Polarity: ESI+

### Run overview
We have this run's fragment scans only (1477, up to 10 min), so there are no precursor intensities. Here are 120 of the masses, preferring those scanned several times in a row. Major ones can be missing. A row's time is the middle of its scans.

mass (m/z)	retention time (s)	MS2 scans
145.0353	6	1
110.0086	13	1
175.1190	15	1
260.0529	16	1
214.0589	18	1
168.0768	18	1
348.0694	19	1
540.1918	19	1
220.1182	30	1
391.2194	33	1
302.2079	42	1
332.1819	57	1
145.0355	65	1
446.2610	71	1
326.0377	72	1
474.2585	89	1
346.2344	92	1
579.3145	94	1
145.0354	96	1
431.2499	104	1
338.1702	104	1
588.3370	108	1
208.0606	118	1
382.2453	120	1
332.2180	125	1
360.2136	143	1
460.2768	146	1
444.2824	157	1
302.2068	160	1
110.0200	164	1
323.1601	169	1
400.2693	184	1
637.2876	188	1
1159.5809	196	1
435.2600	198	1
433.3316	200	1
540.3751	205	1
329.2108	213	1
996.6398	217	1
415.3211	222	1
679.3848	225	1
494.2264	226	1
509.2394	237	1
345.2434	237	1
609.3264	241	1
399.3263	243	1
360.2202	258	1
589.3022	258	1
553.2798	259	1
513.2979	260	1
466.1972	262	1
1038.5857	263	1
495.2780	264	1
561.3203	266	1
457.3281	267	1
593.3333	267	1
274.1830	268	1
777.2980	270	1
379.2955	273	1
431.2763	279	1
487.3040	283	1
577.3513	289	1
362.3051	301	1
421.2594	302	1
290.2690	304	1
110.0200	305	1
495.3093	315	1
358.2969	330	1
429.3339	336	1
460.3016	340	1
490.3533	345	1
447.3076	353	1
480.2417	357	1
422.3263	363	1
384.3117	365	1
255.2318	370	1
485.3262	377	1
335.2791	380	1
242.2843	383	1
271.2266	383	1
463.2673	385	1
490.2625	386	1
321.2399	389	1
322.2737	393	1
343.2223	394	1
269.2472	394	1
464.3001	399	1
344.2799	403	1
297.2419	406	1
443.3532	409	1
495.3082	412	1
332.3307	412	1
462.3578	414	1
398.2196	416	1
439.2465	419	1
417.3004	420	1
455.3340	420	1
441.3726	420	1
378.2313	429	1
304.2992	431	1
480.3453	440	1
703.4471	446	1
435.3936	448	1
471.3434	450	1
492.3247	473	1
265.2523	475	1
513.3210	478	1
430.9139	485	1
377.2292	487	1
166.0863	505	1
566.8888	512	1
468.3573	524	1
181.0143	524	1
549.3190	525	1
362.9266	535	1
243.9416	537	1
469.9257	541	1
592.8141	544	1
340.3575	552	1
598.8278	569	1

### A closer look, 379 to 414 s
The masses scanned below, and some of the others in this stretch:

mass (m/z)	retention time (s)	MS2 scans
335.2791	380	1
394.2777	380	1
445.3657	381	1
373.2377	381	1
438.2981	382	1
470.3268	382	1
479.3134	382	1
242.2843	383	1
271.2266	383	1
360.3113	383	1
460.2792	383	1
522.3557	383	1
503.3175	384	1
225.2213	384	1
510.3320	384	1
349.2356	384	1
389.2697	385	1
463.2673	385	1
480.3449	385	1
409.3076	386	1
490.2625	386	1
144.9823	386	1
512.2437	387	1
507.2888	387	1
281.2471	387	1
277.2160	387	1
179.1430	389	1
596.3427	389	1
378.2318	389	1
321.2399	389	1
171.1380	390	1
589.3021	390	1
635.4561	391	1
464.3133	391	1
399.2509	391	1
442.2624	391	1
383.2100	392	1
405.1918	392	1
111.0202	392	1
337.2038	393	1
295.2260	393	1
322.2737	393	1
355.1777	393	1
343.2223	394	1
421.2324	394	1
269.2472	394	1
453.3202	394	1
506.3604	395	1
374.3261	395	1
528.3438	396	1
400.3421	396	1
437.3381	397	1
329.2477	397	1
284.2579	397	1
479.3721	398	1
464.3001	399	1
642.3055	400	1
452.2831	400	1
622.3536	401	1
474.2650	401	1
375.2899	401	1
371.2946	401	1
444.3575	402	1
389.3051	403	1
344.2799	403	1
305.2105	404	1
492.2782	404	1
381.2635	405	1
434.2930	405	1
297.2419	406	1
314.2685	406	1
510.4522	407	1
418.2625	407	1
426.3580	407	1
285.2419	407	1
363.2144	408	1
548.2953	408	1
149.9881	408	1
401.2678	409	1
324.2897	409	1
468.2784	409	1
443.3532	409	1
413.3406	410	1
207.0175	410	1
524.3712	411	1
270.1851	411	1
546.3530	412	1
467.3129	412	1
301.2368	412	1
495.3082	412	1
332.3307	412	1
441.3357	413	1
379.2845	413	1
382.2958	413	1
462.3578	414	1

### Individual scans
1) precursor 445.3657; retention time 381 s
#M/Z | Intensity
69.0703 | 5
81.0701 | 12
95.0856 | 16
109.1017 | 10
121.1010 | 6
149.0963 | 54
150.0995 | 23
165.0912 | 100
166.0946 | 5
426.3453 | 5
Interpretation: Likely formula C29H48O3 ([M+H]+, ion C29H49O3+). Confidence 0.77. Likely class: Prenol lipids.
Possible structures for C29H48O3 [M+H]+ (probability):
- Cc1c(C)c2c(c(C)c1O)CC(=O)C(C)(CCCC(C)CCCC(C)CCCC(C)C)O2 6%
- Cc1c(C)c2c(c(C)c1O)CCC(C)(CCCC(C)CCCC(C)CCCC(C)C=O)O2 (in silico) 3%
- Cc1c(C)c2c(c(C)c1O)CCC(C)(C(=O)CCC(C)CCCC(C)CCCC(C)C)O2 (in silico) 3%
- not listed 88%
Fragment ions:
- 69.0703 = C5H9+
- 81.0701 = C6H9+
- 95.0856 = C7H11+
- 109.1017 = C8H13+
- 121.1010 = C9H13+
- 149.0963 = C10H13O+
- 165.0912 = C10H13O2+

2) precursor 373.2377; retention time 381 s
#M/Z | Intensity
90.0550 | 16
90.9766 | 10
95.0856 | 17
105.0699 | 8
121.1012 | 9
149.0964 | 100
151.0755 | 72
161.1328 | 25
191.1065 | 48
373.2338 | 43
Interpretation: Tentative composition C23H33O4+. Confidence 0.52.
Possible structures for C23H32O4 [M+H]+ (probability):
- COc1cc(C)c2c(c1)CCC(C)(CCC=C(C)CC=CC(C)C(=O)O)O2 13%
- COc1cc(C)c2c(c1)CCC(C)(CC(=O)C=C(C)CCC=C(C)CO)O2 10%
- 9'-carboxy-gamma-tocotrienol, CC(=CCCC1(C)CCc2cc(O)c(C)c(C)c2O1)CCC=C(C)C(=O)O 9%
- not listed 68%
Fragment ions:
- 95.0856 = C7H11+
- 105.0699 = C8H9+
- 121.1012 = C9H13+
- 149.0964 = C10H13O+
- 151.0755 = C9H11O2+
- 161.1328 = C12H17+
- 191.1065 = C12H15O2+ (C11H18O2 lost)
- 373.2338 = C23H33O4+ precursor

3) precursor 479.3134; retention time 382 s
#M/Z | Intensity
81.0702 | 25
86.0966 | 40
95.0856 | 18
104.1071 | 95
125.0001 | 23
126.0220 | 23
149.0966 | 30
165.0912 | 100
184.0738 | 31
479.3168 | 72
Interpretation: Low-mass fragments fit 149.0966 C10H13O+, 104.1071 C5H14NO+, 95.0856 C7H11+, 86.0966 C5H12N+, 81.0702 C6H9+. No confident formula. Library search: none.

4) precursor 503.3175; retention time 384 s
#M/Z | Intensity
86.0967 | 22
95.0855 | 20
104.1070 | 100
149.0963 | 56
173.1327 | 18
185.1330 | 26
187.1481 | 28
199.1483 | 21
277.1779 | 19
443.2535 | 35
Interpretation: Low-mass fragments fit 173.1327 C13H17+, 104.1070 C5H14NO+, 95.0855 C7H11+, 86.0967 C5H12N+. No confident formula. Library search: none.

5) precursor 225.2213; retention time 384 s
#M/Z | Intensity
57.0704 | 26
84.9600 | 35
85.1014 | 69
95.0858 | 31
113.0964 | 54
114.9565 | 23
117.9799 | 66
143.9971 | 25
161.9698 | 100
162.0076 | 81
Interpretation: Ion formula C15H29O+; adduct and structure open. This scan alone may not settle the call. Some main peaks are unassigned, so the spectrum may be mixed.

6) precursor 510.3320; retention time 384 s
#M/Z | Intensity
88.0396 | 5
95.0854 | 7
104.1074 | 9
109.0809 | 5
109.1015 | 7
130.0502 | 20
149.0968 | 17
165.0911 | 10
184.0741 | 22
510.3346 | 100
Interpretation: Low-mass fragments fit 149.0968 C10H13O+, 130.0502 C5H8NO3+, 109.1015 C8H13+, 104.1074 C5H14NO+, 95.0854 C7H11+, 88.0396 C3H6NO2+. No confident formula. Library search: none.

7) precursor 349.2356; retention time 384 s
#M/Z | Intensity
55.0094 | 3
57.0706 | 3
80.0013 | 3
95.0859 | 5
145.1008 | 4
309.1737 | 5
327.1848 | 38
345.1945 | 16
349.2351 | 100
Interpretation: Tentative composition C19H34NaO4+. Another ion of the same compound would help confirm this.

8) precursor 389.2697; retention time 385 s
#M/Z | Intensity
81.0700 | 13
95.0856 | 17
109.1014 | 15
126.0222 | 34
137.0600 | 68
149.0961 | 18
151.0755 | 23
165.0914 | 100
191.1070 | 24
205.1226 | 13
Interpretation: Likely formula C24H36O4 ([M+H]+, ion C24H37O4+). Confidence 0.73.
Fragment ions:
- 81.0700 = C6H9+
- 95.0856 = C7H11+
- 109.1014 = C8H13+
- 137.0600 = C8H9O2+
- 149.0961 = C10H13O+
- 151.0755 = C9H11O2+
- 165.0914 = C10H13O2+
- 191.1070 = C12H15O2+ (C12H22O2 lost)
- 205.1226 = C13H17O2+ (C11H20O2 lost)

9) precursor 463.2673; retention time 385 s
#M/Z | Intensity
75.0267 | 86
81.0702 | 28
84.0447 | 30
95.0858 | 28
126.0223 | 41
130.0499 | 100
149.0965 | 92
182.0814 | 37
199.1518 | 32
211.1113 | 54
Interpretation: Low-mass fragments fit 149.0965 C10H13O+, 130.0499 C5H8NO3+, 95.0858 C7H11+, 84.0447 C4H6NO+, 81.0702 C6H9+. No confident formula. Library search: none.

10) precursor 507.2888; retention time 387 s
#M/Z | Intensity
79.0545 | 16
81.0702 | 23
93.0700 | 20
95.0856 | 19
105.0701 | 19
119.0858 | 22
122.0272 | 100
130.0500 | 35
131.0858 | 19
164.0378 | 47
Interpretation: Tentative composition C27H43N2O5S+. Confidence 0.55.
Fragment ions:
- 79.0545 = C6H7+
- 81.0702 = C6H9+
- 93.0700 = C7H9+
- 95.0856 = C7H11+
- 105.0701 = C8H9+
- 119.0858 = C9H11+
- 122.0272 = C3H8NO2S+
- 130.0500 = C5H8NO3+
- 131.0858 = C10H11+
- 164.0378 = C5H10NO3S+

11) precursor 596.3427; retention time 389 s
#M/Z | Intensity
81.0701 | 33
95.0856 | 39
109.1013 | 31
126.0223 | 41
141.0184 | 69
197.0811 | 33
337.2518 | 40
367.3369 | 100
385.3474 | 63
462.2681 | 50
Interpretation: Low-mass fragments fit 109.1013 C8H13+, 95.0856 C7H11+, 81.0701 C6H9+. Tentative formulas, best first: C31H50NO10+ 0.46. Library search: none.

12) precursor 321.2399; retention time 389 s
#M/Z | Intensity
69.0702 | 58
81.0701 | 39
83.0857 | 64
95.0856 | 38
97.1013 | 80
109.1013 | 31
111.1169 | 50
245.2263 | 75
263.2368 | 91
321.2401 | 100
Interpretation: Tentative composition C18H34NaO3+. This spectrum alone may not be enough to confirm it. Confidence 0.53.
Fragment ions:
- 69.0702 = C5H9+
- 81.0701 = C6H9+
- 83.0857 = C6H11+
- 95.0856 = C7H11+
- 97.1013 = C7H13+
- 109.1013 = C8H13+
- 111.1169 = C8H15+
- 245.2263 = C18H29+
- 263.2368 = C18H31O+
- 321.2401 = C18H34NaO3+ precursor

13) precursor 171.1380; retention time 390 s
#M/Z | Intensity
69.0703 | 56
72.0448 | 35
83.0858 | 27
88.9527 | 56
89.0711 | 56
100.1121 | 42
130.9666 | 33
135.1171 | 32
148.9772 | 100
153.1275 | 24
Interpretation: Likely formula C10H18O2 ([M+H]+, ion C10H19O2+). Some main peaks are unassigned, so the spectrum may be mixed.

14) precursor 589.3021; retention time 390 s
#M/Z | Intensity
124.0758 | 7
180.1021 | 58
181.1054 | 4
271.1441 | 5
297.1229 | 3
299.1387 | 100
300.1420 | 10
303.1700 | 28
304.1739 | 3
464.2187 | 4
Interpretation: [M+H]+ of C33H40N4O6; a weak lead is C=CC1=C(C)C(Cc2[nH]c(Cc3[nH]c(C=C4NC(=O)C(C)=C4CC)c(C)c3CCC(=O)O)c(CCC(=O)O)c2C)NC1=O or something close to it. Confidence 0.51. Likely class: Tetrapyrroles and derivatives.
Fragment ions:
- 124.0758 = C7H10NO+
- 180.1021 = C10H14NO2+
- 271.1441 = C16H19N2O2+
- 299.1387 = C17H19N2O3+
- 303.1700 = C17H23N2O3+
- 464.2187 = C26H30N3O5+ (C7H11NO lost)

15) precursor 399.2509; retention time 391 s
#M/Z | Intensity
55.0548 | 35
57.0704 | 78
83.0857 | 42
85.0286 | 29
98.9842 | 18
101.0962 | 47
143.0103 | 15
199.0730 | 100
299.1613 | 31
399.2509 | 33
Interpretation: [M+H]+ of C18H39O7P, probably Tri(butoxyethyl)phosphate, CCCCOCCOP(=O)(OCCOCCCC)OCCOCCCC. Confidence 0.85. Likely class: Organic phosphoric acids and derivatives.
Possible structures for C18H39O7P [M+H]+ (probability):
- Tri(butoxyethyl)phosphate, CCCCOCCOP(=O)(OCCOCCCC)OCCOCCCC 85%
- not listed 15%
Fragment ions:
- 55.0548 = C4H7+
- 57.0704 = C4H9+ (*CCCC)
- 83.0857 = C6H11+
- 85.0286 = C4H5O2+
- 98.9842 = H4O4P+
- 101.0962 = C6H13O+ (*CCOCCCC)
- 143.0103 = C2H8O5P+
- 199.0730 = C6H16O5P+
- 299.1613 = C12H28O6P+ (*OP(=O)(OCCOCCCC)OCCOCCCC)
- 399.2509 = C18H40O7P+ precursor

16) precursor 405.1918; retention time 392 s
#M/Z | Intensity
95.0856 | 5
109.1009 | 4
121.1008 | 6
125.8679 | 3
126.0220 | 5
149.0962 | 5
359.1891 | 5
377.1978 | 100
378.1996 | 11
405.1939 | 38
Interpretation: Tentative composition C23H25N4O3+. This scan alone may not settle the call. Confidence 0.69.
Fragment ions:
- 95.0856 = C7H11+
- 109.1009 = C8H13+
- 121.1008 = C9H13+
- 149.0962 = C10H13O+
- 359.1891 = C22H23N4O+ (CH2O2 lost)
- 377.1978 = C22H25N4O2+ (CO lost)
- 405.1939 = C23H25N4O3+ precursor

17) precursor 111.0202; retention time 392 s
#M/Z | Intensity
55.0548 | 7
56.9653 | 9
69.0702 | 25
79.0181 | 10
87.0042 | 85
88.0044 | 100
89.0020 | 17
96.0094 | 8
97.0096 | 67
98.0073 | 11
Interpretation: No confident formula. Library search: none.

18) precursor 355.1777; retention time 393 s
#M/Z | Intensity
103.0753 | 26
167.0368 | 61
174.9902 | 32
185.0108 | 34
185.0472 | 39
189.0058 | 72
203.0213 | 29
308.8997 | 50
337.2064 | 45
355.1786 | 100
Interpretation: No confident formula. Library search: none.

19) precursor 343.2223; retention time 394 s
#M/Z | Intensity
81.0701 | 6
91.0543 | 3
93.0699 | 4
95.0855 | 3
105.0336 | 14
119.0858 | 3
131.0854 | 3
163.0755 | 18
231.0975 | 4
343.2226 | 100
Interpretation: [M+Na]+ of C20H32O3; a weak lead is Grindelic acid, CC1=CCC2C(C)(C)CCCC2(C)C12CCC(C)(CC(=O)O)O2 or something close to it. This scan alone may not settle the call. Confidence 0.67.
Possible structures for C20H32O3 [M+Na]+ (probability):
- Grindelic acid, CC1=CCC2C(C)(C)CCCC2(C)C12CCC(C)(CC(=O)O)O2 36%
- not listed 64%
Fragment ions:
- 81.0701 = C6H9+
- 91.0543 = C7H7+
- 93.0699 = C7H9+
- 95.0855 = C7H11+
- 105.0336 = C7H5O+
- 119.0858 = C9H11+
- 131.0854 = C10H11+
- 163.0755 = C10H11O2+ (C10H21NaO lost)
- 343.2226 = C20H32NaO3+ precursor

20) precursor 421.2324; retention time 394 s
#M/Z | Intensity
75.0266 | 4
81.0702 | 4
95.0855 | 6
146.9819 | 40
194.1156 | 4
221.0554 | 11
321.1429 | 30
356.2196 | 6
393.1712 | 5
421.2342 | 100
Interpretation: Elutes with scan 15, and the two masses fit one molecule, C18H39O7P, as [M+H]+ there and [M+Na]+ here. [M+Na]+ of C18H39O7P, probably Tri(butoxyethyl)phosphate, CCCCOCCOP(=O)(OCCOCCCC)OCCOCCCC. Confidence 0.80. Likely class: Organic phosphoric acids and derivatives.
Possible structures for C18H39O7P [M+Na]+ (probability):
- Tri(butoxyethyl)phosphate, CCCCOCCOP(=O)(OCCOCCCC)OCCOCCCC 80%
- tris[2-(2-methylpropoxy)ethyl] phosphate, CC(C)COCCOP(=O)(OCCOCC(C)C)OCCOCC(C)C 5%
- not listed 15%
Fragment ions:
- 81.0702 = C6H9+
- 95.0855 = C7H11+
- 146.9819 = C2H5NaO4P+
- 221.0554 = C6H15NaO5P+
- 321.1429 = C12H27NaO6P+ (C6H12O lost)
- 421.2342 = C18H39NaO7P+ precursor

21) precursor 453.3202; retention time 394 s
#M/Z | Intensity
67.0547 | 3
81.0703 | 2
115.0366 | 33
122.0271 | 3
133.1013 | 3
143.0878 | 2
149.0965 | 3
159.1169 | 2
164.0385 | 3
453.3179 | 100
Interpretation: Likely formula C24H46O6 ([M+Na]+, ion C24H46NaO6+). This scan alone may not settle the call. Confidence 0.90.
Fragment ions:
- 67.0547 = C5H7+
- 81.0703 = C6H9+
- 115.0366 = C3H8NaO3+
- 133.1013 = C10H13+
- 149.0965 = C10H13O+
- 159.1169 = C12H15+
- 453.3179 = C24H46NaO6+ precursor

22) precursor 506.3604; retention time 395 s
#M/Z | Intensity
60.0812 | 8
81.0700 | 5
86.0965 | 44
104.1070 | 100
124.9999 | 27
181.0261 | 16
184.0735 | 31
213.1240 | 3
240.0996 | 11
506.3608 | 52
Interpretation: Lipid LPC O-18:2 (C26H52NO6P, [M+H]+); chains and positions are not fixed. Confidence 0.92.
Fragment ions:
- 60.0812 = C3H10N+
- 81.0700 = C6H9+
- 86.0965 = C5H12N+
- 104.1070 = C5H14NO+
- 124.9999 = C2H6O4P+
- 181.0261 = C5H10O5P+
- 184.0735 = C5H15NO4P+
- 240.0996 = C8H19NO5P+
- 506.3608 = C26H53NO6P+ precursor

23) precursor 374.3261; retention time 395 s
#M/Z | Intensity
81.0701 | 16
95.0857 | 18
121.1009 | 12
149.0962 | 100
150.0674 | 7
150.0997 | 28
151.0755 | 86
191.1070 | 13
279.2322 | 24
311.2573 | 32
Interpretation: Tentative composition C21H44NO4+. Confidence 0.76.
Fragment ions:
- 81.0701 = C6H9+
- 95.0857 = C7H11+
- 121.1009 = C9H13+
- 149.0962 = C10H13O+
- 151.0755 = C9H11O2+
- 279.2322 = C18H31O2+
- 311.2573 = C19H35O3+

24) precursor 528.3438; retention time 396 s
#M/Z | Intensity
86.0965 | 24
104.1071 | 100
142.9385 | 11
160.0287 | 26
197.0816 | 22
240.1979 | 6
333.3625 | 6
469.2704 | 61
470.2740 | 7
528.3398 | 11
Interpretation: Appears at about the same time as scan 22, and the two masses fit one molecule, C26H52NO6P, as [M+H]+ there and [M+Na]+ here. Likely the lipid LPC O-18:2 (C26H52NO6P, [M+Na]+). Confidence 0.80.
Fragment ions:
- 86.0965 = C5H12N+
- 104.1071 = C5H14NO+
- 469.2704 = C23H43NaO6P+ (C3H9N lost)
- 528.3398 = C26H52NNaO6P+ precursor

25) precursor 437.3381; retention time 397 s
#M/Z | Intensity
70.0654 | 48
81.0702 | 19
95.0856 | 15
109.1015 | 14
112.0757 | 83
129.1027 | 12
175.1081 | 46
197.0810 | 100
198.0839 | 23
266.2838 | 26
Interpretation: Tentative composition C25H45N2O4+. Confidence 0.55.
Fragment ions:
- 70.0654 = C4H8N+
- 81.0702 = C6H9+
- 95.0856 = C7H11+
- 109.1015 = C8H13+
- 112.0757 = C6H10NO+
- 129.1027 = C6H13N2O+
- 175.1081 = C7H15N2O3+
- 197.0810 = C10H13O4+
- 266.2838 = C18H36N+ (C7H9NO4 lost)

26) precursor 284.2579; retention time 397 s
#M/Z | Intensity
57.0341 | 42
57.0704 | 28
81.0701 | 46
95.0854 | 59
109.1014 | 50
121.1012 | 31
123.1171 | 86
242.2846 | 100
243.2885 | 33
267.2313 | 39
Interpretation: Likely formula C17H30O2 ([M+NH4]+, ion C17H34NO2+). Confidence 0.71.
Fragment ions:
- 57.0341 = C3H5O+
- 57.0704 = C4H9+
- 81.0701 = C6H9+
- 95.0854 = C7H11+ (C10H23NO2 lost)
- 109.1014 = C8H13+ (C9H21NO2 lost)
- 121.1012 = C9H13+
- 123.1171 = C9H15+ (C8H19NO2 lost)
- 267.2313 = C17H31O2+ (NH3 lost)

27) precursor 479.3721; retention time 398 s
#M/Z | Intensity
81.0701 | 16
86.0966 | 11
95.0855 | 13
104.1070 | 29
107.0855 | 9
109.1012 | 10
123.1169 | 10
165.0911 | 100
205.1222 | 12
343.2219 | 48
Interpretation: Low-mass fragments fit 123.1169 C9H15+, 109.1012 C8H13+, 107.0855 C8H11+, 104.1070 C5H14NO+, 95.0855 C7H11+, 86.0966 C5H12N+, 81.0701 C6H9+. No confident formula. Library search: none.

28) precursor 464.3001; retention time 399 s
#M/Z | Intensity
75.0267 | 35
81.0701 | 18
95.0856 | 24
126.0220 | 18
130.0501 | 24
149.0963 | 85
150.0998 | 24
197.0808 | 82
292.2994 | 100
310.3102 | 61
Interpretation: Tentative composition C26H42NO6+. Confidence 0.82.
Fragment ions:
- 81.0701 = C6H9+
- 95.0856 = C7H11+
- 130.0501 = C5H8NO3+
- 149.0963 = C10H13O+
- 197.0808 = C10H13O4+
- 292.2994 = C20H38N+ (C6H4O6 lost)

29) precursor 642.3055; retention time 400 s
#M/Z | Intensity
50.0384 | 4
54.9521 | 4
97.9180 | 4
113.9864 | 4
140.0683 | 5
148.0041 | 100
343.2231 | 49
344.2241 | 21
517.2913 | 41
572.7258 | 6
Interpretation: Likely Benzyl butyl phthalate, CCCCOC(=O)c1ccccc1C(=O)OCc1ccccc1 or a close isomer (C19H20O4, [2M+NH4]+). Another ion of the same compound would help confirm this. Confidence 0.72.

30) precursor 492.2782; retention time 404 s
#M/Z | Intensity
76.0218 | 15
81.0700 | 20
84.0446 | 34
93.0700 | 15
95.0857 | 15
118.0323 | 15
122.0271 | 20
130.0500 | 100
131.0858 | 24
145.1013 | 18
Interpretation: Tentative formulas, best first: C27H42NO5S+ 0.63. Under C27H42NO5S+: peaks explained: 145.1013 C11H13+, 131.0858 C10H11+, 130.0500 C5H8NO3+, 122.0271 C3H8NO2S+, 118.0323 C4H8NOS+, 95.0857 C7H11+, 93.0700 C7H9+, 84.0446 C4H6NO+, 81.0700 C6H9+, 76.0218 C2H6NS+. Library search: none.

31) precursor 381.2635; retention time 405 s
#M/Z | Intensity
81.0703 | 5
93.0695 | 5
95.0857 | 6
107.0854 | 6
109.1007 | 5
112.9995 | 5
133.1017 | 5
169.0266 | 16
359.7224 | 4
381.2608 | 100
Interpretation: Low-mass fragments fit 133.1017 C10H13+, 109.1007 C8H13+, 107.0854 C8H11+, 95.0857 C7H11+, 93.0695 C7H9+, 81.0703 C6H9+. No confident formula. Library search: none.

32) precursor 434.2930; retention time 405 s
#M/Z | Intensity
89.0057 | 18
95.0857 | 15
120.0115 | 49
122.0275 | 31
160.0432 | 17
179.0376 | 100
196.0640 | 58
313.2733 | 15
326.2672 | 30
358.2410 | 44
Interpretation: [M+H]+ of C22H43NO5S; a weak lead is CCCCCCCCCCCCCCCC(=O)NC(CSCC(O)CO)C(=O)O or something close to it. Confidence 0.50. Likely class: Carboxylic acids and derivatives.
Fragment ions:
- 89.0057 = C3H5OS+
- 95.0857 = C7H11+
- 120.0115 = C3H6NO2S+
- 122.0275 = C3H8NO2S+
- 160.0432 = C6H10NO2S+
- 179.0376 = C6H11O4S+
- 196.0640 = C6H14NO4S+
- 313.2733 = C19H37O3+ (C3H7NO2S lost)
- 326.2672 = C19H36NO3+ (C3H8O2S lost)
- 358.2410 = C19H36NO3S+ (C3H8O2 lost)

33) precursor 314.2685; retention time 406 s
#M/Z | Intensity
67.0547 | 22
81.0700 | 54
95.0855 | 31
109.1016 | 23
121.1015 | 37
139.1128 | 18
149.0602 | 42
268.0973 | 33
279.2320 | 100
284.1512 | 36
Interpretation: Likely formula C18H32O3 ([M+NH4]+, ion C18H36NO3+). Confidence 0.82.
Fragment ions:
- 67.0547 = C5H7+
- 81.0700 = C6H9+
- 95.0855 = C7H11+
- 109.1016 = C8H13+
- 121.1015 = C9H13+
- 139.1128 = C9H15O+ (C9H21NO2 lost)
- 279.2320 = C18H31O2+ (H2O + NH3 lost)

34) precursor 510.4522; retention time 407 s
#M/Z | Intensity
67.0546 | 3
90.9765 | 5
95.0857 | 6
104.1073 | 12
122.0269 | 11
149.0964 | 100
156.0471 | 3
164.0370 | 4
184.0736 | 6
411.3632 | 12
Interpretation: Tentative formulas, best first: C31H60NO4+ 0.72. Under C31H60NO4+: fragment formulas: 411.3632 C29H47O+, 149.0964 C10H13O+, 104.1073 C5H14NO+, 95.0857 C7H11+. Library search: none.

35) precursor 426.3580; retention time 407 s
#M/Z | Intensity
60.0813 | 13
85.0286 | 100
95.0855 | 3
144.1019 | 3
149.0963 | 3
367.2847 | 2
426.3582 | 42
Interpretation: Ion formula C25H48NO4+; adduct and structure open. Confidence 1.00. Likely class: Fatty Acyls.
Fragment ions:
- 60.0813 = C3H10N+
- 85.0286 = C4H5O2+
- 426.3582 = C25H48NO4+ precursor

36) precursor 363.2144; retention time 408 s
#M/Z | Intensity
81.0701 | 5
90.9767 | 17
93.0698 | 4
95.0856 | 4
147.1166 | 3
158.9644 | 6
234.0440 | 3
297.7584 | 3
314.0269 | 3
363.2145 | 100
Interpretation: Tentative composition C19H32NaO5+. Another ion of the same compound would help confirm this.

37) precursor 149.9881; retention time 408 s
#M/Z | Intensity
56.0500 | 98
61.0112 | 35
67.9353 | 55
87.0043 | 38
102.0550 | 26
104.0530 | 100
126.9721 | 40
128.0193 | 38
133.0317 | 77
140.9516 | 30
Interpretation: No confident formula. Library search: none.

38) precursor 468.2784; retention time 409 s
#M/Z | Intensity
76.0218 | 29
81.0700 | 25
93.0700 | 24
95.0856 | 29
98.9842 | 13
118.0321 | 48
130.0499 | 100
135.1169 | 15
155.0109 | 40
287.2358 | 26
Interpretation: Likely formula C25H41NO5S ([M+H]+, ion C25H42NO5S+). Confidence 0.79.
Possible structures for C25H41NO5S [M+H]+ (probability):
- Cyslabdan, C=CC(C)=CCC1C2(C)CCCC(C)(C)C2CC(O)C1(O)CSCC(NC(C)=O)C(=O)O 19%
- not listed 81%
Fragment ions:
- 76.0218 = C2H6NS+
- 81.0700 = C6H9+
- 93.0700 = C7H9+
- 95.0856 = C7H11+
- 118.0321 = C4H8NOS+
- 130.0499 = C5H8NO3+
- 135.1169 = C10H15+
- 287.2358 = C20H31O+ (C5H11NO4S lost)

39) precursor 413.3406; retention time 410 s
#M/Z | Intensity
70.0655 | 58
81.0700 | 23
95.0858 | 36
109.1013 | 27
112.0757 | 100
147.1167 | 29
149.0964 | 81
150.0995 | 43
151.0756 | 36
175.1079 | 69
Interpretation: Low-mass fragments fit 147.1167 C11H15+, 109.1013 C8H13+, 95.0858 C7H11+, 81.0700 C6H9+, 70.0655 C4H8N+. No confident formula. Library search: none.

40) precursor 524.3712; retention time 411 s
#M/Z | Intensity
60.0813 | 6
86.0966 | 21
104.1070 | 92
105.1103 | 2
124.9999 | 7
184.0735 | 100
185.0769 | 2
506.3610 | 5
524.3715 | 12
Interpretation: Level 3: LPC 18:0 | C26H54NO7P | [M+H]+.
Fragment ions:
- 60.0813 = C3H10N+
- 86.0966 = C5H12N+
- 104.1070 = C5H14NO+
- 124.9999 = C2H6O4P+
- 184.0735 = C5H15NO4P+
- 506.3610 = C26H53NO6P+ (H2O lost)
- 524.3715 = C26H55NO7P+ precursor

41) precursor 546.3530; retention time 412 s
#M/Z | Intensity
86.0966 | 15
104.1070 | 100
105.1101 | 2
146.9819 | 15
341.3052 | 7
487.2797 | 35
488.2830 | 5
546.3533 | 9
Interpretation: Appears at about the same time as scan 40, and together they fit one molecule, C26H54NO7P, as [M+H]+ there and [M+Na]+ here. The ion is then C26H54NNaO7P+.
Fragment ions:
- 86.0966 = C5H12N+
- 104.1070 = C5H14NO+
- 146.9819 = C2H5NaO4P+
- 341.3052 = C21H41O3+
- 487.2797 = C23H45NaO7P+ (C3H9N lost)
- 546.3533 = C26H54NNaO7P+ precursor

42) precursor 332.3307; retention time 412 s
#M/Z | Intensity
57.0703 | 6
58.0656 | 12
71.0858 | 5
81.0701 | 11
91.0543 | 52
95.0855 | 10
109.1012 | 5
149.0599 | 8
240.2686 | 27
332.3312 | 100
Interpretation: Likely Benzyl-dimethyl-tetradecylammonium, CCCCCCCCCCCCCC[N+](C)(C)Cc1ccccc1 or a close isomer (C23H42N, [M]+). Confidence 0.89. Likely class: Benzene and substituted derivatives.
Fragment ions:
- 57.0703 = C4H9+
- 58.0656 = C3H8N+
- 71.0858 = C5H11+
- 81.0701 = C6H9+
- 91.0543 = C7H7+
- 95.0855 = C7H11+
- 109.1012 = C8H13+
- 240.2686 = C16H34N+ (C7H8 lost)
- 332.3312 = C23H42N+ precursor

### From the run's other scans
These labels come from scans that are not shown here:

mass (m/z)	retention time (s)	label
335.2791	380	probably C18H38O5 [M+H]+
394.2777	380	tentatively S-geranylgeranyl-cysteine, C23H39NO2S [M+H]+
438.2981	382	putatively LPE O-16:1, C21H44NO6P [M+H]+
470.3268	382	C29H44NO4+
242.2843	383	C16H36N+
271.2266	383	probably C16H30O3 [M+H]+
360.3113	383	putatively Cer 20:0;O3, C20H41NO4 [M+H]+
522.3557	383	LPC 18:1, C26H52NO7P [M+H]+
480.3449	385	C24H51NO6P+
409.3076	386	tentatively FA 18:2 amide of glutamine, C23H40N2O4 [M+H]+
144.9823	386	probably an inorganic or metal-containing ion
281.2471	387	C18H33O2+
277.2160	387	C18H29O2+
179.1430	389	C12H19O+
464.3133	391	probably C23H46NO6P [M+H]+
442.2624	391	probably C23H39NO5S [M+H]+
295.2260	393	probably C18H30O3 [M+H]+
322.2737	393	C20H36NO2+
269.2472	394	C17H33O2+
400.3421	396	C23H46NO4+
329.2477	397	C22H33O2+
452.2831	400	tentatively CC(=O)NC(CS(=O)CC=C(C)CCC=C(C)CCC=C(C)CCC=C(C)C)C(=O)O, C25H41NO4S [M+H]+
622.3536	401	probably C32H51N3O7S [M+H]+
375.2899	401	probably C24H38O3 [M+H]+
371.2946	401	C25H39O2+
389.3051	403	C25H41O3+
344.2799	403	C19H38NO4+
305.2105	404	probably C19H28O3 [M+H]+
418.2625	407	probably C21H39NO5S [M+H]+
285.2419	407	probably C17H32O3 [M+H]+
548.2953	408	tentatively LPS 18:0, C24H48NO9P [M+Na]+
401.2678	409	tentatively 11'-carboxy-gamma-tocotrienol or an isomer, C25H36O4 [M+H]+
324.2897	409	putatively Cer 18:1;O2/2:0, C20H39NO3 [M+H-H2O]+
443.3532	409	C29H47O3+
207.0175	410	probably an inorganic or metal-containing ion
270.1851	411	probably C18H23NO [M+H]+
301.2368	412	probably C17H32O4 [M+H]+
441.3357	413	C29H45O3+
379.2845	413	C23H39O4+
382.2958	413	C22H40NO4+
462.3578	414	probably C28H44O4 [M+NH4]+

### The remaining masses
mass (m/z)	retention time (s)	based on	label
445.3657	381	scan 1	probably C29H48O3 [M+H]+
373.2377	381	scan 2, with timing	tentatively C23H33O4+, though it may just be [M+K]+ of the molecule that gives 335.2791 (C18H38O5)
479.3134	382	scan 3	unknown
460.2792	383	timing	probably [M+Na]+ of the molecule that gives 438.2981 (putatively LPE O-16:1)
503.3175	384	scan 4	unknown
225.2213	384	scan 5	probably C15H29O+ (the spectrum may be mixed)
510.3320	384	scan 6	unknown
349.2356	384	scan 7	tentatively C19H34NaO4+
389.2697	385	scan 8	probably C24H36O4 [M+H]+
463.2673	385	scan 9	unknown
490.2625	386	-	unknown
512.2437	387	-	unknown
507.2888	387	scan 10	tentatively C27H43N2O5S+
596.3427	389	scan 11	unknown
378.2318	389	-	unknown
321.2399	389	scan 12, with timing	tentatively C18H34NaO3+, though it may just be [M+H]+ of the molecule that gives 343.2223 (tentatively Grindelic acid or an isomer)
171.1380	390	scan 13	probably C10H18O2 [M+H]+ (the spectrum may be mixed)
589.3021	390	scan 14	tentatively C=CC1=C(C)C(Cc2[nH]c(Cc3[nH]c(C=C4NC(=O)C(C)=C4CC)c(C)c3CCC(=O)O)c(CCC(=O)O)c2C)NC1=O or an isomer, C33H40N4O6 [M+H]+
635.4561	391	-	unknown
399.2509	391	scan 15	likely Tri(butoxyethyl)phosphate, C18H39O7P [M+H]+, usually a lab contaminant
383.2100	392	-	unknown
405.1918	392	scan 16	tentatively C23H25N4O3+
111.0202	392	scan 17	unknown
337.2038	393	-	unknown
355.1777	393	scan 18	unknown
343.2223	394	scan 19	tentatively Grindelic acid or an isomer, C20H32O3 [M+Na]+
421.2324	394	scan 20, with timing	probably [M+Na]+ of the molecule that gives 399.2509 (likely Tri(butoxyethyl)phosphate), usually a lab contaminant
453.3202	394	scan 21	probably C24H46O6 [M+Na]+
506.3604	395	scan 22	LPC O-18:2, C26H52NO6P [M+H]+
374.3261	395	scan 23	tentatively C21H44NO4+
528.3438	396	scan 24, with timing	probably [M+Na]+ of the molecule that gives 506.3604 (LPC O-18:2)
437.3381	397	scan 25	tentatively C25H45N2O4+
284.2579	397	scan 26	probably C17H30O2 [M+NH4]+
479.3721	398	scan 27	unknown
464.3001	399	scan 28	tentatively C26H42NO6+
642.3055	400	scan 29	likely Benzyl butyl phthalate or an isomer, C19H20O4 [2M+NH4]+, usually a lab contaminant
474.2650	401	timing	probably [M+Na]+ of the molecule that gives 452.2831 (C25H41NO4S)
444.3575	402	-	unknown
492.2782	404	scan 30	unknown
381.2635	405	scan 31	unknown
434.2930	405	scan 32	tentatively CCCCCCCCCCCCCCCC(=O)NC(CSCC(O)CO)C(=O)O or an isomer, C22H43NO5S [M+H]+
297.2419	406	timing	probably [M+H]+ of the molecule that gives 314.2685 (C18H32O3)
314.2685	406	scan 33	probably C18H32O3 [M+NH4]+
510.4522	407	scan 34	unknown
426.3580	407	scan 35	C25H48NO4+
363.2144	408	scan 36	tentatively C19H32NaO5+
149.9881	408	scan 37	unknown
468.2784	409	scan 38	probably C25H41NO5S [M+H]+
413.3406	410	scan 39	unknown
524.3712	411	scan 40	LPC 18:0, C26H54NO7P [M+H]+
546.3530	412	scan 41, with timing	probably [M+Na]+ of the molecule that gives 524.3712 (LPC 18:0)
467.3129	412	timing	probably [M+Na]+ of the molecule that gives 462.3578 (C28H44O4)
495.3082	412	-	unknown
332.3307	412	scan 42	likely Benzyl-dimethyl-tetradecylammonium or an isomer, C23H42N [M]+, usually a lab contaminant

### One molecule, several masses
- At 382 s, 2 masses probably come from one molecule, putatively LPE O-16:1 (C21H44NO6P): 438.2981 [M+H]+ and 460.2792 [M+Na]+.
- At 391 s, 2 masses probably come from one molecule, likely Tri(butoxyethyl)phosphate (C18H39O7P), usually a lab contaminant: 399.2509 [M+H]+ and 421.2324 [M+Na]+.
- At 395 s, 2 masses probably come from one molecule, LPC O-18:2 (C26H52NO6P): 506.3604 [M+H]+ and 528.3438 [M+Na]+.
- At 400 s, 2 masses probably come from one molecule, tentatively CC(=O)NC(CS(=O)CC=C(C)CCC=C(C)CCC=C(C)CCC=C(C)C)C(=O)O (C25H41NO4S): 452.2831 [M+H]+ and 474.2650 [M+Na]+.
- At 406 s, 2 masses probably come from one molecule, C18H32O3: 314.2685 [M+NH4]+ and 297.2419 [M+H]+.
- At 411 s, 2 masses probably come from one molecule, LPC 18:0 (C26H54NO7P): 524.3712 [M+H]+ and 546.3530 [M+Na]+.
- At 414 s, 2 masses probably come from one molecule, C28H44O4: 462.3578 [M+NH4]+ and 467.3129 [M+Na]+.